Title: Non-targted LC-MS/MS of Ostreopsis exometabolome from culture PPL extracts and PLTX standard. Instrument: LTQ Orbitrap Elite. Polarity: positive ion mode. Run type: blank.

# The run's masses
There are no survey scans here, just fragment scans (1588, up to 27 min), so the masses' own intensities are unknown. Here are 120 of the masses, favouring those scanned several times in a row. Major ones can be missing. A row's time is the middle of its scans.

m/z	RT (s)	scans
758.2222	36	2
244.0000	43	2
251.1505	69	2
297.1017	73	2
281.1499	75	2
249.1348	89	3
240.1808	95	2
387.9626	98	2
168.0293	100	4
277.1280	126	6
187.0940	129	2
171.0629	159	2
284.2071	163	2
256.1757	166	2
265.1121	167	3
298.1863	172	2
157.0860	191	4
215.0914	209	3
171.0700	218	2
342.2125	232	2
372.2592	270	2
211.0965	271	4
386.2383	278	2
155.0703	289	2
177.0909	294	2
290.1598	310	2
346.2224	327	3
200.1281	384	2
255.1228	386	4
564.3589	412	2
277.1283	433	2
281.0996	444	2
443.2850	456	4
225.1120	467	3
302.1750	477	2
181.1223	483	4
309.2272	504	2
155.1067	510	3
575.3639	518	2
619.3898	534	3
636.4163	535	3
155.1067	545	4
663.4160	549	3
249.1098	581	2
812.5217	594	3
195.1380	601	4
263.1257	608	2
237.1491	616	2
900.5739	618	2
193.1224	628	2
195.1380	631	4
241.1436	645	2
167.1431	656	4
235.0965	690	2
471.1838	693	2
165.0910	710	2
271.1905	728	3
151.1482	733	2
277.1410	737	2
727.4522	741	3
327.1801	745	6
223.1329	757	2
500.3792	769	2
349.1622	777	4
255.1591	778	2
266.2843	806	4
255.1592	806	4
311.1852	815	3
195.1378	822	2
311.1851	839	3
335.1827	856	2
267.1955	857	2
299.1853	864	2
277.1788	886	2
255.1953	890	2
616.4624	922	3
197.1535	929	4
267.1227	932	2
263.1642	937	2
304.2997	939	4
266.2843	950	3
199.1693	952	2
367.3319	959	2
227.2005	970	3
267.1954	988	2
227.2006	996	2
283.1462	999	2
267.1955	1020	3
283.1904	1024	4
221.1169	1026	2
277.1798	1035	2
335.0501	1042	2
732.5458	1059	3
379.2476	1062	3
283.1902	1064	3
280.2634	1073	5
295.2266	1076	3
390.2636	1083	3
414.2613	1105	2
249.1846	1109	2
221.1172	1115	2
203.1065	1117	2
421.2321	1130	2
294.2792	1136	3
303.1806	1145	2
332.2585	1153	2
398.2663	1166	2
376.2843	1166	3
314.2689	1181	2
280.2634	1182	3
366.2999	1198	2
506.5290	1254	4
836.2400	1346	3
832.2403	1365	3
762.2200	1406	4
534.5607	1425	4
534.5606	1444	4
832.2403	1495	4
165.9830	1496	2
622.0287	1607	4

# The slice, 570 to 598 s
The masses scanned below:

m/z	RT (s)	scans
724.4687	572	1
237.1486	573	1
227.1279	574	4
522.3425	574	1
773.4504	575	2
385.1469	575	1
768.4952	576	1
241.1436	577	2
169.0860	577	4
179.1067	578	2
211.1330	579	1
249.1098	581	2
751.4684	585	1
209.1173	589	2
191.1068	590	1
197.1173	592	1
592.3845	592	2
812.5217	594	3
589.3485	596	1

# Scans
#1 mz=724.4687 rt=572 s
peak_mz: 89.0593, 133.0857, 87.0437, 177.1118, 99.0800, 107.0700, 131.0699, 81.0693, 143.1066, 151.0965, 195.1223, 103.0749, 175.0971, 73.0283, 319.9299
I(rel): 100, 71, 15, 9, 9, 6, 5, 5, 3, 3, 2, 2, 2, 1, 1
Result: Tentative composition C32H70NO16+. Estimated probability 0.59.
Possible structures for C32H66O16 [M+NH4]+ (probability):
- OCCOCCOCCOCCOCCOCCOCCOCCCCOCCOCCOCCOCCOCCOCCOCCO (in silico) 11%
- CCOCCOCCOCCOCCOCCOCCOCCOCCOCCOCCOCCOCCOCCOCCOCCO 4%
- none of these 85%
Peak assignments:
- 81.0693 = C6H9+
- 87.0437 = C4H7O2+
- 89.0593 = C4H9O2+
- 99.0800 = C6H11O+
- 107.0700 = C4H11O3+
- 131.0699 = C6H11O3+
- 133.0857 = C6H13O3+
- 177.1118 = C8H17O4+

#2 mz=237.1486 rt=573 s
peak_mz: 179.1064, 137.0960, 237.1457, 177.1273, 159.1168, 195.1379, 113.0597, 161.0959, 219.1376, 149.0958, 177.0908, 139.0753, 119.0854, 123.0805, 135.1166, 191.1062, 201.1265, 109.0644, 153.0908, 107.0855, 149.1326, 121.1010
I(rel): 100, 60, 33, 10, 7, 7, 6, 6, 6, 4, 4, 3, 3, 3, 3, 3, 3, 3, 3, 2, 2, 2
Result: Ion formula C14H21O3+; adduct and structure open. Estimated probability 1.00.
Peak assignments:
- 113.0597 = C6H9O2+
- 137.0960 = C9H13O+
- 149.0958 = C10H13O+ (loss of C4H8O2)
- 159.1168 = C12H15+ (loss of C2H6O3)
- 161.0959 = C11H13O+ (loss of C3H8O2)
- 177.1273 = C12H17O+ (loss of C2H4O2)
- 179.1064 = C11H15O2+ (loss of C3H6O)
- 195.1379 = C12H19O2+ (loss of C2H2O)
- 219.1376 = C14H19O2+ (loss of H2O)
- 237.1457 = C14H21O3+ (precursor)

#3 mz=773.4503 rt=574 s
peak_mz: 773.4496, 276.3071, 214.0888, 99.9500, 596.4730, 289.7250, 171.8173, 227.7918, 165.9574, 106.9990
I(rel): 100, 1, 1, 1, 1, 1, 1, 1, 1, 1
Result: Ion formula C34H70NaO17+; adduct and structure open. Another ion of the same compound would help confirm this.

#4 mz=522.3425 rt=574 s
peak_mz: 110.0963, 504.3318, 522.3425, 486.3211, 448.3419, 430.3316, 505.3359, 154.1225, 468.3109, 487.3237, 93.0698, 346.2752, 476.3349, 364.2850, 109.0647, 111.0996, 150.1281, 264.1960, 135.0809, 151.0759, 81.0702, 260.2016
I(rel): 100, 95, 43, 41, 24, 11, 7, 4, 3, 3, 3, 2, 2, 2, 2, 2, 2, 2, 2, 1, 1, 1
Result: Ion formula C29H48NO7+; adduct and structure open. Estimated probability 1.00.
Peak assignments:
- 110.0963 = C7H12N+
- 430.3316 = C27H44NO3+ (loss of C2H4O4)
- 448.3419 = C27H46NO4+ (loss of C2H2O3)
- 486.3211 = C29H44NO5+ (loss of 2 H2O)
- 504.3318 = C29H46NO6+ (loss of H2O)
- 522.3425 = C29H48NO7+ (precursor)

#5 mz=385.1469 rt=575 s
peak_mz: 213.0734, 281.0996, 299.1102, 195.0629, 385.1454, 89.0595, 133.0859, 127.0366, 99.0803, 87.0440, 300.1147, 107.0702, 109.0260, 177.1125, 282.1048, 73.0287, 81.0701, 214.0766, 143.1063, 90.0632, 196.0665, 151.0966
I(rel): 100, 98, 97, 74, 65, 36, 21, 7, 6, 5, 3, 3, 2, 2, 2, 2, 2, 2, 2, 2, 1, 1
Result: Likely CC(O)CC(=O)OC(C)CC(=O)OC(C)CC(=O)OC(C)CC(=O)O (C16H26O9, [M+Na]+). Estimated probability 0.77.
Possible structures for C16H26O9 [M+Na]+ (probability):
- CC(O)CC(=O)OC(C)CC(=O)OC(C)CC(=O)OC(C)CC(=O)O 77%
- none of these 23%
Peak assignments:
- 87.0440 = C4H7O2+
- 89.0595 = C4H9O2+
- 99.0803 = C6H11O+
- 127.0366 = C4H8NaO3+
- 133.0859 = C6H13O3+ (piece *C(C)OC(=O)CC(C)O)
- 195.0629 = C8H12NaO4+
- 213.0734 = C8H14NaO5+
- 281.0996 = C12H18NaO6+
- 299.1102 = C12H20NaO7+ (loss of C4H6O2)
- 385.1454 = C16H26NaO9+ (precursor)

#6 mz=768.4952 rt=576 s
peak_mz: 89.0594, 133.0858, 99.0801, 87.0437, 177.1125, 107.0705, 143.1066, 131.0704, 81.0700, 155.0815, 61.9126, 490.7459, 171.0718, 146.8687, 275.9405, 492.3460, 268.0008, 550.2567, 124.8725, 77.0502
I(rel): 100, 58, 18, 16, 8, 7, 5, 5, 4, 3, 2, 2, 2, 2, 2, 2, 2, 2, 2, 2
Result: Likely formula C34H70O17 ([M+NH4]+, ion C34H74NO17+). Estimated probability 0.90.
Possible structures for C34H70O17 [M+NH4]+ (probability):
- CCC(CO)(COCCOCCOCCOCCOCCOCCOCCO)COCCOCCOCCOCCOCCOCCOCCO (in silico) 7%
- CCC(COCCOCCOCCOCCO)(COCCOCCOCCOCCOCCO)COCCOCCOCCOCCOCCO (in silico) 4%
- none of these 89%
Peak assignments:
- 81.0700 = C6H9+
- 87.0437 = C4H7O2+
- 89.0594 = C4H9O2+
- 99.0801 = C6H11O+
- 107.0705 = C4H11O3+
- 131.0704 = C6H11O3+
- 133.0858 = C6H13O3+
- 143.1066 = C8H15O2+
- 177.1125 = C8H17O4+

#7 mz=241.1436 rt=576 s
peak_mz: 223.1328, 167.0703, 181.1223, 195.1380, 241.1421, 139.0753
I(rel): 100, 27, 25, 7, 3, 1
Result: Likely formula C13H20O4 ([M+H]+, ion C13H21O4+). Estimated probability 0.98.
Peak assignments:
- 167.0703 = C9H11O3+ (loss of C4H10O)
- 181.1223 = C11H17O2+ (loss of C2H4O2)
- 195.1380 = C12H19O2+ (loss of CH2O2)
- 223.1328 = C13H19O3+ (loss of H2O)
- 241.1421 = C13H21O4+ (precursor)

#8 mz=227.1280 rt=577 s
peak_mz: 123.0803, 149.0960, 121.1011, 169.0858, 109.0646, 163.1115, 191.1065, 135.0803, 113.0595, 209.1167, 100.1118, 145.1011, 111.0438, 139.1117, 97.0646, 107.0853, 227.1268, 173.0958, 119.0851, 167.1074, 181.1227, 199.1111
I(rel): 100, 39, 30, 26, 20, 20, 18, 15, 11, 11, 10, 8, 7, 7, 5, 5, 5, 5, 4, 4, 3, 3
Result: Ion formula C12H19O4+; adduct and structure open. Estimated probability 1.00.
Peak assignments:
- 97.0646 = C6H9O+
- 107.0853 = C8H11+
- 109.0646 = C7H9O+
- 111.0438 = C6H7O2+
- 113.0595 = C6H9O2+
- 121.1011 = C9H13+
- 123.0803 = C8H11O+
- 135.0803 = C9H11O+ (loss of C3H8O3)
- 139.1117 = C9H15O+ (loss of C3H4O3)
- 145.1011 = C11H13+
- 149.0960 = C10H13O+ (loss of C2H6O3)
- 163.1115 = C11H15O+ (loss of CH2O2 + H2O)
- 169.0858 = C9H13O3+ (loss of C3H6O)
- 173.0958 = C12H13O+ (loss of 3 H2O)
- 191.1065 = C12H15O2+ (loss of 2 H2O)
- 209.1167 = C12H17O3+ (loss of H2O)
- 227.1268 = C12H19O4+ (precursor)

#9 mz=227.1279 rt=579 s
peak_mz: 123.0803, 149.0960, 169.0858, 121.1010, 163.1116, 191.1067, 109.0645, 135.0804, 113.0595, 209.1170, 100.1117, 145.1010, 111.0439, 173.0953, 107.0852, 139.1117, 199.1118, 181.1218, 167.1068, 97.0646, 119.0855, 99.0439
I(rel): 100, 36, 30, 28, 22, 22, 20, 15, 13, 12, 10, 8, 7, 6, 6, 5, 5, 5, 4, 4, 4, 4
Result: Ion formula C12H19O4+; adduct and structure open. Estimated probability 1.00.
Peak assignments:
- 97.0646 = C6H9O+
- 107.0852 = C8H11+
- 109.0645 = C7H9O+
- 111.0439 = C6H7O2+
- 113.0595 = C6H9O2+
- 121.1010 = C9H13+
- 123.0803 = C8H11O+
- 135.0804 = C9H11O+ (loss of C3H8O3)
- 139.1117 = C9H15O+ (loss of C3H4O3)
- 145.1010 = C11H13+
- 149.0960 = C10H13O+ (loss of C2H6O3)
- 163.1116 = C11H15O+ (loss of CH2O2 + H2O)
- 167.1068 = C10H15O2+ (loss of C2H4O2)
- 169.0858 = C9H13O3+ (loss of C3H6O)
- 173.0953 = C12H13O+ (loss of 3 H2O)
- 181.1218 = C11H17O2+ (loss of CH2O2)
- 191.1067 = C12H15O2+ (loss of 2 H2O)
- 209.1170 = C12H17O3+ (loss of H2O)

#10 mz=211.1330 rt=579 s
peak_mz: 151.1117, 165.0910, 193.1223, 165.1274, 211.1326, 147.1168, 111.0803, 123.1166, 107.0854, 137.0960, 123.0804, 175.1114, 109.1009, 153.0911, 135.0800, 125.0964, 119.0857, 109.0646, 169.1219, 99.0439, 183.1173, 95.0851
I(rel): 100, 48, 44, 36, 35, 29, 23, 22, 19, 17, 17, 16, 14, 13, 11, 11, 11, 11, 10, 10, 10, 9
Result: Likely formula C12H18O3 ([M+H]+, ion C12H19O3+). Estimated probability 0.91.
Peak assignments:
- 95.0851 = C7H11+
- 99.0439 = C5H7O2+
- 107.0854 = C8H11+
- 109.0646 = C7H9O+
- 109.1009 = C8H13+
- 111.0803 = C7H11O+
- 119.0857 = C9H11+ (loss of C3H8O3)
- 123.0804 = C8H11O+ (loss of C4H8O2)
- 123.1166 = C9H15+ (loss of C3H4O3)
- 125.0964 = C8H13O+ (loss of C4H6O2)
- 135.0800 = C9H11O+ (loss of C3H8O2)
- 137.0960 = C9H13O+ (loss of C3H6O2)
- 147.1168 = C11H15+ (loss of CH2O2 + H2O)
- 151.1117 = C10H15O+ (loss of C2H4O2)
- 153.0911 = C9H13O2+ (loss of C3H6O)
- 165.0910 = C10H13O2+ (loss of C2H6O)
- 165.1274 = C11H17O+ (loss of CH2O2)
- 169.1219 = C10H17O2+ (loss of C2H2O)
- 175.1114 = C12H15O+ (loss of 2 H2O)
- 193.1223 = C12H17O2+ (loss of H2O)
- 211.1326 = C12H19O3+ (precursor)

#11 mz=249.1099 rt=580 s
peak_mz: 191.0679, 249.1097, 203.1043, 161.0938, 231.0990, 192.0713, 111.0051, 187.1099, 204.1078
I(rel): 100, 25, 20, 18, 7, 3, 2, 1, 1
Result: Likely formula C12H18O4 ([M+Na]+, ion C12H18NaO4+). Estimated probability 0.92.
Peak assignments:
- 161.0938 = C9H14NaO+ (loss of C3H4O3)
- 191.0679 = C9H12NaO3+ (loss of C3H6O)
- 203.1043 = C11H16NaO2+ (loss of CH2O2)
- 231.0990 = C12H16NaO3+ (loss of H2O)
- 249.1097 = C12H18NaO4+ (precursor)

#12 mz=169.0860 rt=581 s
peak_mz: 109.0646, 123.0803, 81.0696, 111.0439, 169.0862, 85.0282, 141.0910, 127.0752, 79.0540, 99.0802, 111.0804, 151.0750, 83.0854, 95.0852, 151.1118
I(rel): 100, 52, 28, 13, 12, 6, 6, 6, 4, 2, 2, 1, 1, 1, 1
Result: Ion formula C9H13O3+; adduct and structure open. Estimated probability 1.00.
Peak assignments:
- 81.0696 = C6H9+ (loss of C3H4O3)
- 85.0282 = C4H5O2+ (loss of C5H8O)
- 109.0646 = C7H9O+ (loss of C2H4O2)
- 111.0439 = C6H7O2+ (loss of C3H6O)
- 123.0803 = C8H11O+ (loss of CH2O2)
- 127.0752 = C7H11O2+ (loss of C2H2O)
- 141.0910 = C8H13O2+ (loss of CO)
- 169.0862 = C9H13O3+ (precursor)

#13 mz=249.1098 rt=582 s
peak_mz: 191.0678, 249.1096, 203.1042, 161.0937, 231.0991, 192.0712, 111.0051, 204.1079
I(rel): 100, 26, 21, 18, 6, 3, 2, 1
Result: Likely formula C12H18O4 ([M+Na]+, ion C12H18NaO4+). Estimated probability 0.92.
Peak assignments:
- 161.0937 = C9H14NaO+ (loss of C3H4O3)
- 191.0678 = C9H12NaO3+ (loss of C3H6O)
- 203.1042 = C11H16NaO2+ (loss of CH2O2)
- 231.0991 = C12H16NaO3+ (loss of H2O)
- 249.1096 = C12H18NaO4+ (precursor)

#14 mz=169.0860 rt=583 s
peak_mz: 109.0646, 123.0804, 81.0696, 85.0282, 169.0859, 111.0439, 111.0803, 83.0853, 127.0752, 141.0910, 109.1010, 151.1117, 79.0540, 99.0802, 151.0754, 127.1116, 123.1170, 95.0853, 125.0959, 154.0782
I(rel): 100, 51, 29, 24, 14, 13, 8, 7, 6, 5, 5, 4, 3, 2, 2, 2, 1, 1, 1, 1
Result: Ion formula C9H13O3+; adduct and structure open. Estimated probability 1.00.
Peak assignments:
- 81.0696 = C6H9+ (loss of C3H4O3)
- 83.0853 = C6H11+ (loss of C3H2O3)
- 85.0282 = C4H5O2+ (loss of C5H8O)
- 109.0646 = C7H9O+ (loss of C2H4O2)
- 111.0439 = C6H7O2+ (loss of C3H6O)
- 111.0803 = C7H11O+ (loss of C2H2O2)
- 123.0804 = C8H11O+ (loss of CH2O2)
- 127.0752 = C7H11O2+ (loss of C2H2O)
- 141.0910 = C8H13O2+ (loss of CO)
- 169.0859 = C9H13O3+ (precursor)

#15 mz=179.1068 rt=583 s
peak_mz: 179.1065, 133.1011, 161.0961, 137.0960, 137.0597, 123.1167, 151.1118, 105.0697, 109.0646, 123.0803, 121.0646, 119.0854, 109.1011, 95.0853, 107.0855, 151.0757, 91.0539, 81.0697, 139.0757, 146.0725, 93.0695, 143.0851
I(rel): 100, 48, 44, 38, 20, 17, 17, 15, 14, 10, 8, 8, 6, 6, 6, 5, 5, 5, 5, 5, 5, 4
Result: Likely formula C11H14O2 ([M+H]+, ion C11H15O2+). Estimated probability 0.80. Likely class: Organooxygen compounds.
Possible structures for C11H14O2 [M+H]+ (probability):
- 3-acetyl-2,4,4-trimethylcyclohexa-2,5-dien-1-one, CC(=O)C1=C(C)C(=O)C=CC1(C)C 16%
- 2,6-dimethyl-6-(2-oxopropyl)cyclohexa-2,4-dien-1-one, CC(=O)CC1(C)C=CC=C(C)C1=O 10%
- 5-acetyl-4,6,6-trimethylcyclohexa-2,4-dien-1-one, CC(=O)C1=C(C)C=CC(=O)C1(C)C 7%
- none of these 67%
Peak assignments:
- 81.0697 = C6H9+ (loss of C5H6O2)
- 91.0539 = C7H7+ (loss of C4H8O2)
- 93.0695 = C7H9+ (loss of C4H6O2)
- 95.0853 = C7H11+ (loss of C4H4O2)
- 105.0697 = C8H9+ (loss of C3H6O2)
- 107.0855 = C8H11+ (loss of C3H4O2)
- 109.0646 = C7H9O+ (loss of C4H6O)
- 109.1011 = C8H13+ (loss of C3H2O2)
- 119.0854 = C9H11+ (loss of C2H4O2)
- 121.0646 = C8H9O+ (loss of C3H6O)
- 123.0803 = C8H11O+ (loss of C3H4O)
- 123.1167 = C9H15+ (loss of C2O2)
- 133.1011 = C10H13+ (loss of CH2O2)
- 137.0597 = C8H9O2+ (loss of C3H6)
- 137.0960 = C9H13O+ (loss of C2H2O)
- 139.0757 = C8H11O2+ (loss of C3H4)
- 143.0851 = C11H11+ (loss of 2 H2O)
- 151.0757 = C9H11O2+ (loss of C2H4)
- 151.1118 = C10H15O+ (loss of CO)
- 161.0961 = C11H13O+ (loss of H2O)
- 179.1065 = C11H15O2+ (precursor)

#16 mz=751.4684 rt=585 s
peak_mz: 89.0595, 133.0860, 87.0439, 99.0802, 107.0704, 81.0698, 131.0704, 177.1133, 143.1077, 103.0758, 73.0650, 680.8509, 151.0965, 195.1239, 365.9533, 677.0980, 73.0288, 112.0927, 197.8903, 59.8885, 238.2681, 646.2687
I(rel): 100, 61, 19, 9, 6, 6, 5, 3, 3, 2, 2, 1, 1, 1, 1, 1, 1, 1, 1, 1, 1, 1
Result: Tentative composition C34H71O17+. Another ion of the same compound would help confirm this. Estimated probability 0.68.
Peak assignments:
- 81.0698 = C6H9+
- 87.0439 = C4H7O2+
- 89.0595 = C4H9O2+
- 99.0802 = C6H11O+
- 107.0704 = C4H11O3+
- 131.0704 = C6H11O3+
- 133.0860 = C6H13O3+

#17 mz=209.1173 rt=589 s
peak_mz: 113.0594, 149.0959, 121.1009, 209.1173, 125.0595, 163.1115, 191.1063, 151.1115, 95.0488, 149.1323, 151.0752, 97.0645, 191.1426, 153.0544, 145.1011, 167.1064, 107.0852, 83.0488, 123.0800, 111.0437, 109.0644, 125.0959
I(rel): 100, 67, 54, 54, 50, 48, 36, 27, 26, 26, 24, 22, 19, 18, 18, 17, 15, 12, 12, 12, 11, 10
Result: Ion formula C12H17O3+; adduct and structure open. Estimated probability 1.00.
Peak assignments:
- 83.0488 = C5H7O+
- 95.0488 = C6H7O+
- 97.0645 = C6H9O+
- 107.0852 = C8H11+
- 109.0644 = C7H9O+
- 111.0437 = C6H7O2+ (loss of C6H10O)
- 113.0594 = C6H9O2+ (loss of C6H8O)
- 121.1009 = C9H13+ (loss of C3H4O3)
- 123.0800 = C8H11O+ (loss of C4H6O2)
- 125.0595 = C7H9O2+ (loss of C5H8O)
- 125.0959 = C8H13O+ (loss of C4H4O2)
- 145.1011 = C11H13+ (loss of CH2O2 + H2O)
- 149.0959 = C10H13O+ (loss of C2H4O2)
- 151.0752 = C9H11O2+ (loss of C3H6O)
- 151.1115 = C10H15O+ (loss of C2H2O2)
- 153.0544 = C8H9O3+ (loss of C4H8)
- 163.1115 = C11H15O+ (loss of CH2O2)
- 167.1064 = C10H15O2+ (loss of C2H2O)
- 191.1063 = C12H15O2+ (loss of H2O)
- 209.1173 = C12H17O3+ (precursor)

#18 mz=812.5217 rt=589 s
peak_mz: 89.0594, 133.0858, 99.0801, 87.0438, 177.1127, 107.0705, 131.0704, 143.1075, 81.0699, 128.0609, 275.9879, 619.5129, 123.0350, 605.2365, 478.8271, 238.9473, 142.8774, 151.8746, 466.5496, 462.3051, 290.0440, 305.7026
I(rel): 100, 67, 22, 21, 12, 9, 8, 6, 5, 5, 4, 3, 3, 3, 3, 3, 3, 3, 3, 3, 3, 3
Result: Likely formula C36H74O18 ([M+NH4]+, ion C36H78NO18+). Estimated probability 0.89.
Peak assignments:
- 81.0699 = C6H9+
- 87.0438 = C4H7O2+
- 89.0594 = C4H9O2+
- 99.0801 = C6H11O+
- 107.0705 = C4H11O3+
- 131.0704 = C6H11O3+
- 133.0858 = C6H13O3+
- 177.1127 = C8H17O4+

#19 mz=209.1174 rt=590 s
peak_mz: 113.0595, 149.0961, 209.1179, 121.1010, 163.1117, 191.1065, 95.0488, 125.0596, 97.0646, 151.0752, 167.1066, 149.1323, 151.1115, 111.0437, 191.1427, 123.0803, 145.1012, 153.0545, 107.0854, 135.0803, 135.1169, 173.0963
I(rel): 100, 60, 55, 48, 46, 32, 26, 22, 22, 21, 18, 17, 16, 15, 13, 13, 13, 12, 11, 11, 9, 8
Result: Ion formula C12H17O3+; adduct and structure open. Estimated probability 1.00.
Peak assignments:
- 95.0488 = C6H7O+
- 97.0646 = C6H9O+
- 107.0854 = C8H11+
- 111.0437 = C6H7O2+ (loss of C6H10O)
- 113.0595 = C6H9O2+ (loss of C6H8O)
- 121.1010 = C9H13+ (loss of C3H4O3)
- 123.0803 = C8H11O+ (loss of C4H6O2)
- 125.0596 = C7H9O2+ (loss of C5H8O)
- 135.0803 = C9H11O+ (loss of C3H6O2)
- 135.1169 = C10H15+ (loss of C2H2O3)
- 145.1012 = C11H13+ (loss of CH2O2 + H2O)
- 149.0961 = C10H13O+ (loss of C2H4O2)
- 151.0752 = C9H11O2+ (loss of C3H6O)
- 151.1115 = C10H15O+ (loss of C2H2O2)
- 153.0545 = C8H9O3+ (loss of C4H8)
- 163.1117 = C11H15O+ (loss of CH2O2)
- 167.1066 = C10H15O2+ (loss of C2H2O)
- 173.0963 = C12H13O+ (loss of 2 H2O)
- 191.1065 = C12H15O2+ (loss of H2O)
- 209.1179 = C12H17O3+ (precursor)

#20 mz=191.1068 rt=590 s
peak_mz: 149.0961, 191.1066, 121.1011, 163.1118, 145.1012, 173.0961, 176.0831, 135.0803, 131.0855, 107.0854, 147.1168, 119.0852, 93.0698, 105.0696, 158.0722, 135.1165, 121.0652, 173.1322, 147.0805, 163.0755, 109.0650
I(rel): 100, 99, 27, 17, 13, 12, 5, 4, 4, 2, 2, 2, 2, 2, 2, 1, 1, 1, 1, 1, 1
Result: Ion formula C12H15O2+; adduct and structure open. Estimated probability 1.00.
Peak assignments:
- 121.1011 = C9H13+ (loss of C3H2O2)
- 145.1012 = C11H13+ (loss of CH2O2)
- 149.0961 = C10H13O+ (loss of C2H2O)
- 163.1118 = C11H15O+ (loss of CO)
- 173.0961 = C12H13O+ (loss of H2O)
- 191.1066 = C12H15O2+ (precursor)

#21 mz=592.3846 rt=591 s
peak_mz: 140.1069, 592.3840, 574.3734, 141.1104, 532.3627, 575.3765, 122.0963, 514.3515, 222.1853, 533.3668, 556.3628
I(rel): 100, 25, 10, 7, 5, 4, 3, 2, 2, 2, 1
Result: Ion formula C33H54NO8+; adduct and structure open. Estimated probability 0.91.
Peak assignments:
- 140.1069 = C8H14NO+
- 532.3627 = C31H50NO6+ (loss of C2H4O2)
- 574.3734 = C33H52NO7+ (loss of H2O)
- 592.3840 = C33H54NO8+ (precursor)

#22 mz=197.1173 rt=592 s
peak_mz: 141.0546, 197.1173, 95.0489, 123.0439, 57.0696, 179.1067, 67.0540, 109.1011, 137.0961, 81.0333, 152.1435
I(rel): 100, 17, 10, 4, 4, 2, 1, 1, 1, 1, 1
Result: Ion formula C11H17O3+; adduct and structure open. Estimated probability 0.95.
Peak assignments:
- 95.0489 = C6H7O+
- 141.0546 = C7H9O3+ (loss of C4H8)
- 197.1173 = C11H17O3+ (precursor)

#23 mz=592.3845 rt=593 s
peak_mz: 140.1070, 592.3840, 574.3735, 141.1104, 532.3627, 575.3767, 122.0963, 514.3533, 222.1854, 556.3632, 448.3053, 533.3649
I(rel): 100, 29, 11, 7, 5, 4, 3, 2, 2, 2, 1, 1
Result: Ion formula C33H54NO8+; adduct and structure open. Estimated probability 0.91.
Peak assignments:
- 140.1070 = C8H14NO+
- 532.3627 = C31H50NO6+ (loss of C2H4O2)
- 574.3735 = C33H52NO7+ (loss of H2O)
- 592.3840 = C33H54NO8+ (precursor)

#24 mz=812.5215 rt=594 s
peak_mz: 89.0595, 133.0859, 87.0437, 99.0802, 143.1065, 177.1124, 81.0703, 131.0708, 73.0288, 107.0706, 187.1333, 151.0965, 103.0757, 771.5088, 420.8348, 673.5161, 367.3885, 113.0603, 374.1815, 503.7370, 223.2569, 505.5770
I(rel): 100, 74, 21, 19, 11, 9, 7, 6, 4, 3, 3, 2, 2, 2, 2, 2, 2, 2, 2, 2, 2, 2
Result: Likely formula C36H74O18 ([M+NH4]+, ion C36H78NO18+). Estimated probability 0.90. Likely class: Organooxygen compounds.
Peak assignments:
- 81.0703 = C6H9+
- 87.0437 = C4H7O2+
- 89.0595 = C4H9O2+
- 99.0802 = C6H11O+
- 131.0708 = C6H11O3+
- 133.0859 = C6H13O3+
- 143.1065 = C8H15O2+
- 177.1124 = C8H17O4+

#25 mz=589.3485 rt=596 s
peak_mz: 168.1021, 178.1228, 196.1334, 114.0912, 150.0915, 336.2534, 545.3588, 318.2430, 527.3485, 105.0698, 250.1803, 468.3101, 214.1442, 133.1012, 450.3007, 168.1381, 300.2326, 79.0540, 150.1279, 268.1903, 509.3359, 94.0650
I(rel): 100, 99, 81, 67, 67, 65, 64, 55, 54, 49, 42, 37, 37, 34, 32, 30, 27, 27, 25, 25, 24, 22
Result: Tentative composition C32H49N2O8+. Estimated probability 0.79.
Peak assignments:
- 79.0540 = C6H7+
- 94.0650 = C6H8N+
- 105.0698 = C8H9+
- 114.0912 = C6H12NO+
- 133.1012 = C10H13+
- 150.0915 = C9H12NO+
- 150.1279 = C10H16N+
- 168.1021 = C9H14NO2+
- 168.1381 = C10H18NO+
- 178.1228 = C11H16NO+
- 196.1334 = C11H18NO2+
- 214.1442 = C11H20NO3+
- 250.1803 = C15H24NO2+
- 268.1903 = C15H26NO3+
- 300.2326 = C20H30NO+
- 318.2430 = C20H32NO2+
- 336.2534 = C20H34NO3+
- 450.3007 = C29H40NO3+
- 468.3101 = C29H42NO4+
- 509.3359 = C31H45N2O4+ (loss of CH4O4)
- 527.3485 = C31H47N2O5+ (loss of CH2O3)
- 545.3588 = C31H49N2O6+ (loss of CO2)

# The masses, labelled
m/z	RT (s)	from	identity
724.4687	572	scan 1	tentatively C32H70NO16+, in a PEG-type series, so probably a contaminant
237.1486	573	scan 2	C14H21O3+
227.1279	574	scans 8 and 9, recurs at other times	C12H19O4+ (perhaps background, or a peak's tail)
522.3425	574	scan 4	C29H48NO7+
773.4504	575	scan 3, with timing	probably [M+Na]+ of the molecule that gives 768.4952 (C34H70O17), in a PEG-type series, so probably a contaminant
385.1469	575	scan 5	likely CC(O)CC(=O)OC(C)CC(=O)OC(C)CC(=O)OC(C)CC(=O)O, C16H26O9 [M+Na]+
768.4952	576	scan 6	probably C34H70O17 [M+NH4]+, in a PEG-type series, so probably a contaminant
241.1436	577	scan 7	probably C13H20O4 [M+H]+
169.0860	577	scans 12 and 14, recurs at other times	C9H13O3+ (perhaps background, or a peak's tail)
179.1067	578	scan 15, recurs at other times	probably C11H14O2 [M+H]+ (perhaps background, or a peak's tail)
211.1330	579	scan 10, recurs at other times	probably C12H18O3 [M+H]+ (perhaps background, or a peak's tail)
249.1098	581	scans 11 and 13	probably C12H18O4 [M+Na]+
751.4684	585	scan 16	tentatively C34H71O17+, in a PEG-type series, so probably a contaminant
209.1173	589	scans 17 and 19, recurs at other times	C12H17O3+ (perhaps background, or a peak's tail)
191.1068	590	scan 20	C12H15O2+
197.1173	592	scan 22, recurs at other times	C11H17O3+ (perhaps background, or a peak's tail)
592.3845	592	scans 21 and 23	C33H54NO8+
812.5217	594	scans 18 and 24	probably C36H74O18 [M+NH4]+, in a PEG-type series, so probably a contaminant
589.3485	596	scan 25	tentatively C32H49N2O8+

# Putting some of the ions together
- At 576 s, 2 masses probably come from one molecule, C34H70O17, in a PEG-type series, so probably a contaminant: 768.4952 [M+NH4]+ and 773.4504 [M+Na]+.